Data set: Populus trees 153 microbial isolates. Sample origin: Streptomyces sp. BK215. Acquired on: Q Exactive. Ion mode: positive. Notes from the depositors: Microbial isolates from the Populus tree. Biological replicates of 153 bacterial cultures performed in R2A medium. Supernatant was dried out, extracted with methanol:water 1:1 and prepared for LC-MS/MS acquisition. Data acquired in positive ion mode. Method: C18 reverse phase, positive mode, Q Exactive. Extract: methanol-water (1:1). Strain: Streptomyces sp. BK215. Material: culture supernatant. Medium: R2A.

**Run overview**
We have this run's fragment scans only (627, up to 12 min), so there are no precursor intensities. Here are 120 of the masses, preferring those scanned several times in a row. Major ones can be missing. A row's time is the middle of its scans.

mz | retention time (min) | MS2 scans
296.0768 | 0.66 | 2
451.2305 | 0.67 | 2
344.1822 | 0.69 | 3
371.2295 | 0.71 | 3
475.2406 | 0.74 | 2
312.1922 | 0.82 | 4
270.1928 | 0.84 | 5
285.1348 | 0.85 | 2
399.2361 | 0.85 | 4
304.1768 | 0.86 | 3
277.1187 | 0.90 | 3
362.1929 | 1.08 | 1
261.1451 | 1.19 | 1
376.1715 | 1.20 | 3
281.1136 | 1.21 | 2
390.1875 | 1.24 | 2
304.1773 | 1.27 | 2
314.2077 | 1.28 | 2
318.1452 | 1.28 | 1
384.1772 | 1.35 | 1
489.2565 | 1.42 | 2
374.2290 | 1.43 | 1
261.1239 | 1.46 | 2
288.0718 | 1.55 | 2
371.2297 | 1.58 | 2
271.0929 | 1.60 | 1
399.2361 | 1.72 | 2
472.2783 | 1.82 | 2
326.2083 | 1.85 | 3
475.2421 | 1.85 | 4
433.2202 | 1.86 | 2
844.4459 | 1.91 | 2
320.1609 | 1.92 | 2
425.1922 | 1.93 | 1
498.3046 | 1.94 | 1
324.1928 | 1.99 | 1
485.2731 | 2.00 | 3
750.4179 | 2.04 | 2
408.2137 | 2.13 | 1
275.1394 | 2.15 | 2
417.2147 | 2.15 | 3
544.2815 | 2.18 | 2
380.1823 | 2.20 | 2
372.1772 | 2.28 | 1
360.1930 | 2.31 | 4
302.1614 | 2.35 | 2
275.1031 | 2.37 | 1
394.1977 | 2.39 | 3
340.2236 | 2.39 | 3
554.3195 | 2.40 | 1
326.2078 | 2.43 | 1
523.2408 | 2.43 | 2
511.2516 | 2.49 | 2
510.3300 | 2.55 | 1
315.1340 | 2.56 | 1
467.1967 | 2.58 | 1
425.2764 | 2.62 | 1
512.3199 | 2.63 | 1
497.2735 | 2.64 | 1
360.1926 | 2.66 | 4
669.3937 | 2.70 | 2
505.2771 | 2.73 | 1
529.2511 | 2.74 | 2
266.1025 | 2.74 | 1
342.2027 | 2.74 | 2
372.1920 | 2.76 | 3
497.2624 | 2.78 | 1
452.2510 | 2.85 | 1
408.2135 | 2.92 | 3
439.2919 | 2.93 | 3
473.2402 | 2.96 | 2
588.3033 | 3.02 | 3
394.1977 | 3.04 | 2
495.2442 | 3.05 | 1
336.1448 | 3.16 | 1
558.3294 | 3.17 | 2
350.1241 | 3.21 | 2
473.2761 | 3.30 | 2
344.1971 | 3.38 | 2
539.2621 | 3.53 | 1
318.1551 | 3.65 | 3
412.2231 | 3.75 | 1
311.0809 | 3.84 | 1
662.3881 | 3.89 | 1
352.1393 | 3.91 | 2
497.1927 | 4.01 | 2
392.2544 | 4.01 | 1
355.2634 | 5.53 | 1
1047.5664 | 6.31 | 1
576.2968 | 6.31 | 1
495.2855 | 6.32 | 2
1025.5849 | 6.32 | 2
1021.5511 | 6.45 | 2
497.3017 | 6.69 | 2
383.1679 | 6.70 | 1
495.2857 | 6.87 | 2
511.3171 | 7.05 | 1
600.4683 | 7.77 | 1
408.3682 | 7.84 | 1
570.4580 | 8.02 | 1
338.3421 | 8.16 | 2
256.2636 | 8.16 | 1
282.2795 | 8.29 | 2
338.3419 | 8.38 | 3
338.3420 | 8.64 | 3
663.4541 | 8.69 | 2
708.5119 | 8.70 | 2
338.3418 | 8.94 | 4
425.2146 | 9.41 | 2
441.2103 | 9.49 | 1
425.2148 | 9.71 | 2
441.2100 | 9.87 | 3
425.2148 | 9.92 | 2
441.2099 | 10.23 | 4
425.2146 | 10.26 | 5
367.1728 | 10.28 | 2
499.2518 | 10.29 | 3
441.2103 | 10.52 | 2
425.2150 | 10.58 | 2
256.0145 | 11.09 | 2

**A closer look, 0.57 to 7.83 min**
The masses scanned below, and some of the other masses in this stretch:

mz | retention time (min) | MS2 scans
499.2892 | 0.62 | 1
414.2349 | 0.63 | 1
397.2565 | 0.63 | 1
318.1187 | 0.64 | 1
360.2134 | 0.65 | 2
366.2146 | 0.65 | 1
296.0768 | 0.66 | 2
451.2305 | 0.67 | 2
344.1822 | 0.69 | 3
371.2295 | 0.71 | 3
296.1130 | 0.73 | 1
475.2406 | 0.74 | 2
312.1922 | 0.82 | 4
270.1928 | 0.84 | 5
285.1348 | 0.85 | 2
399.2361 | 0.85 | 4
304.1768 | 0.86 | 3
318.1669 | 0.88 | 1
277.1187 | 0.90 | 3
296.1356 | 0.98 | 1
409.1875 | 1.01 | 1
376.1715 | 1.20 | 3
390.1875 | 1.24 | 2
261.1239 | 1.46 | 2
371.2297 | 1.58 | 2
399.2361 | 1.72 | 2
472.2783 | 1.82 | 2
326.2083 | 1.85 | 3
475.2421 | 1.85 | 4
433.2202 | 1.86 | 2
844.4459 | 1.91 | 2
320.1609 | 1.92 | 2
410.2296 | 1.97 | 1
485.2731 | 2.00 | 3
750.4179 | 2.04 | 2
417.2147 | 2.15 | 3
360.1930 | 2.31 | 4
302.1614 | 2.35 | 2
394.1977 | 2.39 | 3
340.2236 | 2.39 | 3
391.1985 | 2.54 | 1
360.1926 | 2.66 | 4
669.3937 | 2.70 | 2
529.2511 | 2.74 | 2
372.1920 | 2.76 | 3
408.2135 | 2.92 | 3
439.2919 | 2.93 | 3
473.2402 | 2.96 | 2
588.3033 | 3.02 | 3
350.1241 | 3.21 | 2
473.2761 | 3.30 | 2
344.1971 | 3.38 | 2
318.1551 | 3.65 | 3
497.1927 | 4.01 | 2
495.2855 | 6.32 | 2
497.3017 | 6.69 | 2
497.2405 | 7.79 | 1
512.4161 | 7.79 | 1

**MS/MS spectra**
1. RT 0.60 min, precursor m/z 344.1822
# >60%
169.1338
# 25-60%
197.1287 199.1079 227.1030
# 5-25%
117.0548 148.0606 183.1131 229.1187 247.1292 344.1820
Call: [M+H]+ of C15H25N3O6; a weak lead is Pro-Val-Glu, CC(C)C(NC(=O)C1CCCN1)C(=O)NC(CCC(=O)O)C(=O)O or something close to it. Confidence 0.51.
Peaks: 344.1820 = precursor; 247.1292 = C10H19N2O5+ loss of C5H7NO; 229.1187 = C10H17N2O4+; 227.1030 = C10H15N2O4+; 199.1079 = C9H15N2O3+; 197.1287 = C10H17N2O2+; 183.1131 = C9H15N2O2+; 169.1338 = C9H17N2O+; 148.0606 = C5H10NO4+; 117.0548 = C5H9O3+

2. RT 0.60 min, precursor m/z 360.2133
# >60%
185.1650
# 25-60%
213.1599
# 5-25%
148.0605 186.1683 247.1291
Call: Ion C16H30N3O6+, likely [M+H]+ of C16H29N3O6; structure open. Confidence 1.00. Class: Polypeptides.
Peaks: 247.1291 = C10H19N2O5+; 213.1599 = C11H21N2O2+; 185.1650 = C10H21N2O+; 148.0605 = C5H10NO4+
Ranked candidates for C16H29N3O6 [M+H]+: Leu-Val-Glu, CC(C)CC(N)C(=O)NC(C(=O)NC(CCC(=O)O)C(=O)O)C(C)C: 7%; Ile-Val-Glu, CCC(C)C(N)C(=O)NC(C(=O)NC(CCC(=O)O)C(=O)O)C(C)C: 5%; something else: 88%

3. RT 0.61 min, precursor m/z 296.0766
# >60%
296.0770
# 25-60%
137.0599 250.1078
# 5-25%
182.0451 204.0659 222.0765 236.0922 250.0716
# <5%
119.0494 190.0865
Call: Ion C13H14NO7+, likely [M+H]+ of C13H13NO7; structure open. Confidence 0.77.
Peaks: 296.0770 = precursor; 250.0716 = C12H12NO5+ loss of CH2O2; 222.0765 = C11H12NO4+ loss of C2H2O3; 204.0659 = C11H10NO3+ loss of C2H4O4; 190.0865 = C11H12NO2+; 182.0451 = C8H8NO4+; 137.0599 = C8H9O2+; 119.0494 = C8H7O+

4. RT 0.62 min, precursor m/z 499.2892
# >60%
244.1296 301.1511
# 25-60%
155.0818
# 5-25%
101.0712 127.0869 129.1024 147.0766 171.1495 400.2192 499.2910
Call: Ion C22H39N6O7+, likely [M+H]+ of C22H38N6O7; structure open. Confidence 0.83. Class: Polypeptides.
Peaks: 499.2910 = precursor; 400.2192 = C17H30N5O6+ loss of C5H9NO; 301.1511 = C12H21N4O5+; 244.1296 = C10H18N3O4+; 171.1495 = C9H19N2O+; 155.0818 = C7H11N2O2+; 147.0766 = C5H11N2O3+; 127.0869 = C6H11N2O+; 101.0712 = C4H9N2O+
Ranked candidates for C22H38N6O7 [M+H]+: CC(C)C(N)C(=O)NC(C(=O)NCC(=O)N1CCCC1C(=O)NC(CCC(N)=O)C(=O)O)C(C)C (in silico): 17%; something else: 83%

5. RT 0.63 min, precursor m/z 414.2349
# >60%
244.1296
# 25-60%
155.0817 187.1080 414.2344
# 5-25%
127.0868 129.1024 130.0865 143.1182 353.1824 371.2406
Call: Likely CC(N)C(=O)NC(C(=O)NCC(=O)N1CCCC1C(=O)NC(C)C(=O)O)C(C)C or a close isomer (C18H31N5O6, [M+H]+). Confidence 0.70. Class: Polypeptides.
Peaks: 414.2344 = precursor; 353.1824 = C16H25N4O5+ loss of C2H7NO; 244.1296 = C10H18N3O4+; 187.1080 = C8H15N2O3+; 155.0817 = C7H11N2O2+; 143.1182 = C7H15N2O+; 130.0865 = C6H12NO2+; 127.0868 = C6H11N2O+

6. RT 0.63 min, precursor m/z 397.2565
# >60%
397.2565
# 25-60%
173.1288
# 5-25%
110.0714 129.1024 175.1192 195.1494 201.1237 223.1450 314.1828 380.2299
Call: Ion formula probably C18H33N6O4+. This scan alone may not settle the call. Confidence 0.75.
Peaks: 397.2565 = precursor; 380.2299 = C18H30N5O4+ loss of NH3; 314.1828 = C13H24N5O4+ loss of C5H9N; 223.1450 = C12H19N2O2+; 201.1237 = C9H17N2O3+; 195.1494 = C11H19N2O+; 175.1192 = C6H15N4O2+; 173.1288 = C8H17N2O2+; 110.0714 = C5H8N3+

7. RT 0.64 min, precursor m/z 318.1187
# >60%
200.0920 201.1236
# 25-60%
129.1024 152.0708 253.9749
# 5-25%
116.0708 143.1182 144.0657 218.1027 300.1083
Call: Ion C13H20NO8+, likely [M+H]+ of C13H19NO8; structure open. Confidence 0.87.
Peaks: 300.1083 = C13H18NO7+ loss of H2O; 218.1027 = C9H16NO5+; 200.0920 = C9H14NO4+; 152.0708 = C8H10NO2+; 144.0657 = C6H10NO3+; 116.0708 = C5H10NO2+

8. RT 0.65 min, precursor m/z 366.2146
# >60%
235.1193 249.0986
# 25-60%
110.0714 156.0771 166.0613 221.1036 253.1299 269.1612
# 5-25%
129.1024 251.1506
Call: Ion C17H28N5O4+, likely [M+H]+ of C17H27N5O4; structure open. Confidence 0.97.
Peaks: 269.1612 = C12H21N4O3+ loss of C5H7NO; 253.1299 = C11H17N4O3+; 251.1506 = C12H19N4O2+; 249.0986 = C11H13N4O3+; 235.1193 = C11H15N4O2+; 221.1036 = C10H13N4O2+; 166.0613 = C7H8N3O2+; 156.0771 = C6H10N3O2+; 110.0714 = C5H8N3+
Ranked candidates for C17H27N5O4 [M+H]+: CC(C)CC(NC(=O)C(Cc1cnc[nH]1)NC(=O)C1CCCN1)C(=O)O: 11%; CCC(C)C(NC(=O)C(Cc1cnc[nH]1)NC(=O)C1CCCN1)C(=O)O: 6%; something else: 83%

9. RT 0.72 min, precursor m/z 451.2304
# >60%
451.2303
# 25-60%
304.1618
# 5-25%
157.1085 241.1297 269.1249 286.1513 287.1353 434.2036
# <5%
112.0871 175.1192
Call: [M+H]+ of C20H30N6O6; a weak lead is Arg-Glu-Phe, NC(N)=NCCCC(N)C(=O)NC(CCC(=O)O)C(=O)NC(Cc1ccccc1)C(=O)O or something close to it. Confidence 0.52.
Peaks: 451.2303 = precursor; 434.2036 = C20H28N5O6+ loss of NH3; 304.1618 = C11H22N5O5+; 287.1353 = C11H19N4O5+; 286.1513 = C11H20N5O4+; 269.1249 = C11H17N4O4+; 241.1297 = C10H17N4O3+; 175.1192 = C6H15N4O2+; 157.1085 = C6H13N4O+; 112.0871 = C5H10N3+
Ranked candidates for C20H30N6O6 [M+H]+: Arg-Glu-Phe, NC(N)=NCCCC(N)C(=O)NC(CCC(=O)O)C(=O)NC(Cc1ccccc1)C(=O)O: 22%; something else: 78%

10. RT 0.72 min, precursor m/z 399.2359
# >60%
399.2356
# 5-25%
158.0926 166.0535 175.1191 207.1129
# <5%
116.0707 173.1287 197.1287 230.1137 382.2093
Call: Ion C17H31N6O5+, likely [M+H]+ of C17H30N6O5; structure open. This scan alone may not settle the call. Confidence 0.88.
Peaks: 399.2356 = precursor; 382.2093 = C17H28N5O5+ loss of NH3; 230.1137 = C9H16N3O4+; 207.1129 = C11H15N2O2+; 197.1287 = C10H17N2O2+; 175.1191 = C6H15N4O2+; 173.1287 = C8H17N2O2+; 166.0535 = C11H6N2+•; 158.0926 = C6H12N3O2+; 116.0707 = C5H10NO2+

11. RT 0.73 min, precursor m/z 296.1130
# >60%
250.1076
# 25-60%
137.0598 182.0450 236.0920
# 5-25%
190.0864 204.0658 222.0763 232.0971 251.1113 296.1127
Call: [M+H]+ of C14H17NO6; best candidate, uncertain: 2-[[(1R)-1-carboxy-2-phenylethyl]amino]pentanedioic acid, O=C(O)CCC(NC(Cc1ccccc1)C(=O)O)C(=O)O. Confidence 0.55. Class: Carboxylic acids and derivatives.
Peaks: 296.1127 = precursor; 250.1076 = C13H16NO4+ loss of CH2O2; 236.0920 = C12H14NO4+ loss of C2H4O2; 232.0971 = C13H14NO3+ loss of CH2O2 + H2O; 222.0763 = C11H12NO4+ loss of C3H6O2; 204.0658 = C11H10NO3+ loss of C3H8O3; 190.0864 = C11H12NO2+; 182.0450 = C8H8NO4+; 137.0598 = C8H9O2+
Ranked candidates for C14H17NO6 [M+H]+: 2-[[(1R)-1-carboxy-2-phenylethyl]amino]pentanedioic acid, O=C(O)CCC(NC(Cc1ccccc1)C(=O)O)C(=O)O: 55%; 2-[(1-carboxy-3-phenylpropyl)amino]butanedioic acid, O=C(O)CC(NC(CCc1ccccc1)C(=O)O)C(=O)O: 4%; something else: 41%

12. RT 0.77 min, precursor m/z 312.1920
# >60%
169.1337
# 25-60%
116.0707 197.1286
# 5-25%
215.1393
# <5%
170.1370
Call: [M+H]+ of C15H25N3O4; a weak lead is Pro-Val-Pro, CC(C)C(NC(=O)C1CCCN1)C(=O)N1CCCC1C(=O)O or something close to it. Confidence 0.52. Class: Carboxylic acids and derivatives.
Peaks: 215.1393 = C10H19N2O3+ loss of C5H7NO; 197.1286 = C10H17N2O2+; 169.1337 = C9H17N2O+; 116.0707 = C5H10NO2+
Ranked candidates for C15H25N3O4 [M+H]+: Pro-Val-Pro, CC(C)C(NC(=O)C1CCCN1)C(=O)N1CCCC1C(=O)O: 42%; Val-pro-pro, CC(C)C(N)C(=O)N1CCCC1C(=O)N1CCCC1C(=O)O: 11%; something else: 47%

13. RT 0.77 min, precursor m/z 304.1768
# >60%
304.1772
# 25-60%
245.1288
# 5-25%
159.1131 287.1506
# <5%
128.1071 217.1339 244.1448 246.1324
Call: [M+H]+ of C15H21N5O2; a weak lead is N=C(N)NCCCC1NC(=O)C(Cc2ccccc2)NC1=O or something close to it. Confidence 0.64. Class: Carboxylic acids and derivatives.
Peaks: 304.1772 = precursor; 287.1506 = C15H19N4O2+ loss of NH3; 245.1288 = C14H17N2O2+ loss of CH5N3; 244.1448 = C14H18N3O+ loss of CH4N2O; 217.1339 = C13H17N2O+ loss of C2H5N3O; 159.1131 = C7H15N2O2+; 128.1071 = C7H14NO+

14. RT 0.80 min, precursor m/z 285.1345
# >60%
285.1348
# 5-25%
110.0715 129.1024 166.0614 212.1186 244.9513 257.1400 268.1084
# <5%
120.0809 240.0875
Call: [M+H]+ of C15H16N4O2; a weak lead is CYCLO(-HIS-PHE), O=C1NC(Cc2cnc[nH]2)C(=O)NC1Cc1ccccc1 or something close to it. Confidence 0.63. Class: Carboxylic acids and derivatives.
Peaks: 285.1348 = precursor; 268.1084 = C15H14N3O2+ loss of NH3; 257.1400 = C14H17N4O+ loss of CO; 212.1186 = C13H14N3+ loss of C2H3NO2; 166.0614 = C7H8N3O2+; 110.0715 = C5H8N3+

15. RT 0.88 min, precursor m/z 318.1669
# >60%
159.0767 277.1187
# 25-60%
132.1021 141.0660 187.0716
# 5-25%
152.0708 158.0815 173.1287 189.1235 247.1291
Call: Ion C13H24N3O6+, likely [M+H]+ of C13H23N3O6; structure open. Confidence 0.96.
Peaks: 247.1291 = C10H19N2O5+ loss of C3H5NO; 189.1235 = C8H17N2O3+; 187.0716 = C7H11N2O4+; 173.1287 = C8H17N2O2+; 159.0767 = C6H11N2O3+; 158.0815 = C7H12NO3+; 152.0708 = C8H10NO2+; 141.0660 = C6H9N2O2+; 132.1021 = C6H14NO2+

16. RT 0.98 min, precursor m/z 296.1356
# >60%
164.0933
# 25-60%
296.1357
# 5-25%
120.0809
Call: Ion C12H18N5O4+, likely [M+H]+ of C12H17N5O4; structure open. Confidence 0.98. Class: Purine nucleosides.
Peaks: 296.1357 = precursor; 164.0933 = C7H10N5+
Ranked candidates for C12H17N5O4 [M+H]+: N6,N6-Dimethyladenosine, CN(C)c1ncnc2c1ncn2C1OC(CO)C(O)C1O: 16%; n6-ethyladenosine, CCNc1ncnc2c1ncn2C1OC(CO)C(O)C1O: 3%; something else: 81%

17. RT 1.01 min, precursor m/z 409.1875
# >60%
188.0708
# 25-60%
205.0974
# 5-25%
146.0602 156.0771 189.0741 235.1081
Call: Ion C22H25N4O4+, likely [M+H]+ of C22H24N4O4; structure open. Confidence 0.72. Class: Carboxylic acids and derivatives.
Peaks: 235.1081 = C12H15N2O3+; 205.0974 = C11H13N2O2+; 188.0708 = C11H10NO2+; 156.0771 = C6H10N3O2+; 146.0602 = C9H8NO+
Ranked candidates for C22H24N4O4 [M+H]+: NCC(=O)NC(Cc1ccccc1)C(=O)NC(Cc1c[nH]c2ccccc12)C(=O)O: 33%; NC(Cc1ccccc1)C(=O)NCC(=O)NC(Cc1c[nH]c2ccccc12)C(=O)O: 9%; something else: 58%

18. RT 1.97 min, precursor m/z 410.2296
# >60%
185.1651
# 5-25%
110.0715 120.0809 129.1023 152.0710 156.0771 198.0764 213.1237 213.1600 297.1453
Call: Ion formula probably C20H32N3O6+. Confidence 0.56.
Peaks: 297.1453 = C14H21N2O5+; 213.1600 = C11H21N2O2+; 213.1237 = C10H17N2O3+; 198.0764 = C9H12NO4+; 185.1651 = C10H21N2O+; 156.0771 = C6H10N3O2+; 152.0710 = C8H10NO2+; 110.0715 = C5H8N3+

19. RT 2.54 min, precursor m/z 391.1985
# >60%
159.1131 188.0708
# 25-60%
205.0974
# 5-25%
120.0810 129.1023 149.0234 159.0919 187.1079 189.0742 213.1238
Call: Ion C19H27N4O5+, likely [M+H]+ of C19H26N4O5; structure open. Confidence 0.96.
Peaks: 213.1238 = C10H17N2O3+; 205.0974 = C11H13N2O2+; 188.0708 = C11H10NO2+; 187.1079 = C8H15N2O3+; 159.1131 = C7H15N2O2+; 159.0919 = C10H11N2+; 149.0234 = C8H5O3+
Ranked candidates for C19H26N4O5 [M+H]+: CC(C)C(N)C(=O)NC(CO)C(=O)NC(Cc1c[nH]c2ccccc12)C(=O)O: 21%; CC(C)C(NC(=O)C(N)CO)C(=O)NC(Cc1c[nH]c2ccccc12)C(=O)O: 3%; something else: 76%

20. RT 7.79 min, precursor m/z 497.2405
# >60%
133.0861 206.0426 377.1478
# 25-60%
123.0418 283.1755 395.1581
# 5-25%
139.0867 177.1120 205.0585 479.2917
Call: Ion formula probably C29H34N2NaO4+. This ion alone may not settle the call. Confidence 0.69.
Peaks: 377.1478 = C20H22N2NaO4+; 206.0426 = C8H9NNaO4+; 205.0585 = C8H10N2NaO3+; 139.0867 = C7H11N2O+; 123.0418 = C5H8NaO2+

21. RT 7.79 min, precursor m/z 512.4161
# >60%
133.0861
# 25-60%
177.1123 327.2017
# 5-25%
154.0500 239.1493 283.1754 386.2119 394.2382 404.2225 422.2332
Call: Ion C26H58NO8+, likely [M+NH4]+ of C26H54O8; structure open. Confidence 0.90. Class: Organooxygen compounds.
Peaks: 327.2017 = C14H31O8+; 283.1754 = C12H27O7+; 239.1493 = C10H23O6+; 177.1123 = C8H17O4+; 154.0500 = C7H8NO3+; 133.0861 = C6H13O3+
Ranked candidates for C26H54O8 [M+NH4]+: Dodecylheptaglycol, CCCCCCCCCCCCOCCOCCOCCOCCOCCOCCOCCO: 38%; CCCCCCCCCCC(C)OCCOCCOCCOCCOCCOCCOCCO (in silico): 4%; CCCCCCCC(CCCC)OCCOCCOCCOCCOCCOCCOCCO: 4%; something else: 54%

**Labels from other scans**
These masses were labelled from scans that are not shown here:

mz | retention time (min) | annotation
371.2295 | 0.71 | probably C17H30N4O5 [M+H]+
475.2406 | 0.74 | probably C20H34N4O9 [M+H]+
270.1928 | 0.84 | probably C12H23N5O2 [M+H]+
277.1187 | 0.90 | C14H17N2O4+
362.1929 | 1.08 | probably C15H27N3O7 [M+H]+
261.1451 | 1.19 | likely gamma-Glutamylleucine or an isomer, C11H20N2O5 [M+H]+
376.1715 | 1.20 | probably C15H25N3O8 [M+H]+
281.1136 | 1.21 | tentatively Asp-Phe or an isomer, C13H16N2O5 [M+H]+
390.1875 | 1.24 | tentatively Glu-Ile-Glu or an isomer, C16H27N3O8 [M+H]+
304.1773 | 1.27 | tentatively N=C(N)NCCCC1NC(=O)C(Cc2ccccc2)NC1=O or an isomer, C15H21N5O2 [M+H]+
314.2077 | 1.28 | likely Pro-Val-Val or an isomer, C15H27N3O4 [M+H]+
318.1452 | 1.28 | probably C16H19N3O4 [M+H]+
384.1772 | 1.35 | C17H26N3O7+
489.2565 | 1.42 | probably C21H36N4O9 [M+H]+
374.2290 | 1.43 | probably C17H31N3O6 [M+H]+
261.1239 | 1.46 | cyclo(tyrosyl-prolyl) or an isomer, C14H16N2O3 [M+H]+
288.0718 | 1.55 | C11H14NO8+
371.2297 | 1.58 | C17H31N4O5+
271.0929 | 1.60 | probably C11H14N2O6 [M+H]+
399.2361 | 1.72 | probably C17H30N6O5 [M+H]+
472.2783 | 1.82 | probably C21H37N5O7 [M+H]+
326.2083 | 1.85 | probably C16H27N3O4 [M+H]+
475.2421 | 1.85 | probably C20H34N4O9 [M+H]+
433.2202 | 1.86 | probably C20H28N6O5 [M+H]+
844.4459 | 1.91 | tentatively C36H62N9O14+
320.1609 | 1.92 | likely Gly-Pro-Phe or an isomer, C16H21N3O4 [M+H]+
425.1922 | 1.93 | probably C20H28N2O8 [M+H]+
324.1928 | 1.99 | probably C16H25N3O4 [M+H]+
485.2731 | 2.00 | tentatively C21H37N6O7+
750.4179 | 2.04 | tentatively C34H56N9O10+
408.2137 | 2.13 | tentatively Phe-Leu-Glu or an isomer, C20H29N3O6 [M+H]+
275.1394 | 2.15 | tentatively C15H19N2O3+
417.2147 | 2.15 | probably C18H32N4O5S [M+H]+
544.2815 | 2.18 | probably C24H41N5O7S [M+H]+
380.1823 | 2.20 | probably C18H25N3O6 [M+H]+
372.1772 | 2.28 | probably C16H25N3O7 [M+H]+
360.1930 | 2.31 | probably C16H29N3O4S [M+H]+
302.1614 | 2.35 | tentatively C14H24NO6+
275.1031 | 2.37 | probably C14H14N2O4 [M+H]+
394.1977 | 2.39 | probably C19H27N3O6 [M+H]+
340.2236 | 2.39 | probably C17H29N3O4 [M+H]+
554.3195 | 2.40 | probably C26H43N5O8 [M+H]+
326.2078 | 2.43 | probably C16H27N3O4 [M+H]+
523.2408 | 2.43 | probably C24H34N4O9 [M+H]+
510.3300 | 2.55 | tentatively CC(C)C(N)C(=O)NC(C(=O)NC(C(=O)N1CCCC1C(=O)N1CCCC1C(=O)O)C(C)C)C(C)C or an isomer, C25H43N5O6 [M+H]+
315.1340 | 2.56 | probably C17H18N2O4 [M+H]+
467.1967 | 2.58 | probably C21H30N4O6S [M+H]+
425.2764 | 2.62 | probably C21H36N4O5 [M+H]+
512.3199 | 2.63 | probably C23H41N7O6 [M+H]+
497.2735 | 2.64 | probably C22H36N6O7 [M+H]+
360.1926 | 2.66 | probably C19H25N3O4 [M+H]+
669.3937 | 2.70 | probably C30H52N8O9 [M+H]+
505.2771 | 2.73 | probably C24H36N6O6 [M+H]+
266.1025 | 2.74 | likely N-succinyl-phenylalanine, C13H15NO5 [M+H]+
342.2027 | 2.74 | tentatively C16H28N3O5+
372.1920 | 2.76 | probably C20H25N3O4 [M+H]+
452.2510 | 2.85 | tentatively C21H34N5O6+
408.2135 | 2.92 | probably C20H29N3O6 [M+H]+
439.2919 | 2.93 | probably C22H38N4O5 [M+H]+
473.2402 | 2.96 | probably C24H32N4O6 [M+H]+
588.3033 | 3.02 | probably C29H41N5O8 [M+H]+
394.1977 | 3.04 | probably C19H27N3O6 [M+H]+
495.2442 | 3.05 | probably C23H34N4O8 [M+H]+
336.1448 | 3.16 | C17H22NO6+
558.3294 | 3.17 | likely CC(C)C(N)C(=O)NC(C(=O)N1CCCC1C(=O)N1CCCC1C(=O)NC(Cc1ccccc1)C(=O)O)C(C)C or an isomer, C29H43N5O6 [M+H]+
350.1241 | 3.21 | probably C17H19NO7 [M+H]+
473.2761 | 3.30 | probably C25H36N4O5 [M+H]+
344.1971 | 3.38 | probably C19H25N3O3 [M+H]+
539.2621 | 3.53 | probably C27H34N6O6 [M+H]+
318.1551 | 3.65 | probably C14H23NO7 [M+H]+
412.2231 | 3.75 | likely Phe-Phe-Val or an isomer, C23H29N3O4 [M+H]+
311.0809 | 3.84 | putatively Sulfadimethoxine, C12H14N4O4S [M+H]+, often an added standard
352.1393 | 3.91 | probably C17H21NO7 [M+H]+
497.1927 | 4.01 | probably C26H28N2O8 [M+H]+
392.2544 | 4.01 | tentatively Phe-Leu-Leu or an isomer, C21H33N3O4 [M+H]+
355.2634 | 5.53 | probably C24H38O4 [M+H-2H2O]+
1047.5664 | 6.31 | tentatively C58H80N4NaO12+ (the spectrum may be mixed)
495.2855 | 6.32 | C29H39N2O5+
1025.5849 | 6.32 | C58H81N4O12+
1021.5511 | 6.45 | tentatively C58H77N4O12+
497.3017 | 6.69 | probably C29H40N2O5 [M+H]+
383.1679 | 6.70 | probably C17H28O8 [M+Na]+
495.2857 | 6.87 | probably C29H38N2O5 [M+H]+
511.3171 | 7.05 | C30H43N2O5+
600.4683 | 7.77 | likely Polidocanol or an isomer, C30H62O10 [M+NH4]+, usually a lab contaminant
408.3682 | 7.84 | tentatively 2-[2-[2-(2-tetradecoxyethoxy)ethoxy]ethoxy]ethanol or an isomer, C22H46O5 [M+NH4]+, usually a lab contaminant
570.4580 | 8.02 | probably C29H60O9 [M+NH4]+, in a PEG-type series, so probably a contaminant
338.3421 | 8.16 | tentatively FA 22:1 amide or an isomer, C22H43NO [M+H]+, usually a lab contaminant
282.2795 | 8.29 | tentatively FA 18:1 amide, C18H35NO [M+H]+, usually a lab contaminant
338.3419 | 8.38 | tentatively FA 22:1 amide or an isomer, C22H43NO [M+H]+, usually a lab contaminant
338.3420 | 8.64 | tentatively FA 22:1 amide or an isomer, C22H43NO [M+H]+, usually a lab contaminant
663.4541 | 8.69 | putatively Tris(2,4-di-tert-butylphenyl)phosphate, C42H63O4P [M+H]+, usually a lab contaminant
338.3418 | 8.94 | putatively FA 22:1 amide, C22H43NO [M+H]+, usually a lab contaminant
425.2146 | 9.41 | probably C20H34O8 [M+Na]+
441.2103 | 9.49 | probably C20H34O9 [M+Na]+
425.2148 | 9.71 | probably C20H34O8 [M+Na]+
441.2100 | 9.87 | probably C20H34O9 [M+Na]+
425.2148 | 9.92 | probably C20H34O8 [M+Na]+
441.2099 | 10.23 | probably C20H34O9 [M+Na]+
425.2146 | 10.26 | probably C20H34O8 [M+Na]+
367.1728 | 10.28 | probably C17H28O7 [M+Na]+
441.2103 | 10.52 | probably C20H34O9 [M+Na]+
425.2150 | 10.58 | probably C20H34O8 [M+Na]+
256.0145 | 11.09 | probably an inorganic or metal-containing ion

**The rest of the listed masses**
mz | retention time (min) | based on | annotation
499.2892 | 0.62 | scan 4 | probably C22H38N6O7 [M+H]+
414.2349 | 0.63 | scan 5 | likely CC(N)C(=O)NC(C(=O)NCC(=O)N1CCCC1C(=O)NC(C)C(=O)O)C(C)C or an isomer, C18H31N5O6 [M+H]+
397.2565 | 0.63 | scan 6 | tentatively C18H33N6O4+
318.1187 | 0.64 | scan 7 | probably C13H19NO8 [M+H]+
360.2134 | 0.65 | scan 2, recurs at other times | probably C16H29N3O6 [M+H]+ (perhaps background, or a peak's tail)
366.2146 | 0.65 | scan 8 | probably C17H27N5O4 [M+H]+
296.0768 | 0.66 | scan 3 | probably C13H13NO7 [M+H]+
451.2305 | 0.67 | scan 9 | tentatively Arg-Glu-Phe or an isomer, C20H30N6O6 [M+H]+
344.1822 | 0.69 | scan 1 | tentatively Pro-Val-Glu or an isomer, C15H25N3O6 [M+H]+
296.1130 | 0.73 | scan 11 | tentatively 2-[[(1R)-1-carboxy-2-phenylethyl]amino]pentanedioic acid, C14H17NO6 [M+H]+
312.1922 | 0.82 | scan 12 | tentatively Pro-Val-Pro or an isomer, C15H25N3O4 [M+H]+
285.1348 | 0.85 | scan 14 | tentatively CYCLO(-HIS-PHE) or an isomer, C15H16N4O2 [M+H]+
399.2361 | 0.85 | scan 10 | probably C17H30N6O5 [M+H]+
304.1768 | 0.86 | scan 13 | tentatively N=C(N)NCCCC1NC(=O)C(Cc2ccccc2)NC1=O or an isomer, C15H21N5O2 [M+H]+
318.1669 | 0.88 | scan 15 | probably C13H23N3O6 [M+H]+
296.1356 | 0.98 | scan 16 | probably C12H17N5O4 [M+H]+
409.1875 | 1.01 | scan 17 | probably C22H24N4O4 [M+H]+
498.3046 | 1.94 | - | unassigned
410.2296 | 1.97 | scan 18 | tentatively C20H32N3O6+
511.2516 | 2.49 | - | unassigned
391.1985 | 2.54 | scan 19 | probably C19H26N4O5 [M+H]+
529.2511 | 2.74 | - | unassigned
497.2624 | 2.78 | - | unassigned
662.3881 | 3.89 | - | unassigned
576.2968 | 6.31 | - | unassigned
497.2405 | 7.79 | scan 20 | tentatively C29H34N2NaO4+
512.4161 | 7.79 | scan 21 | probably C26H54O8 [M+NH4]+, in a PEG-type series, so probably a contaminant
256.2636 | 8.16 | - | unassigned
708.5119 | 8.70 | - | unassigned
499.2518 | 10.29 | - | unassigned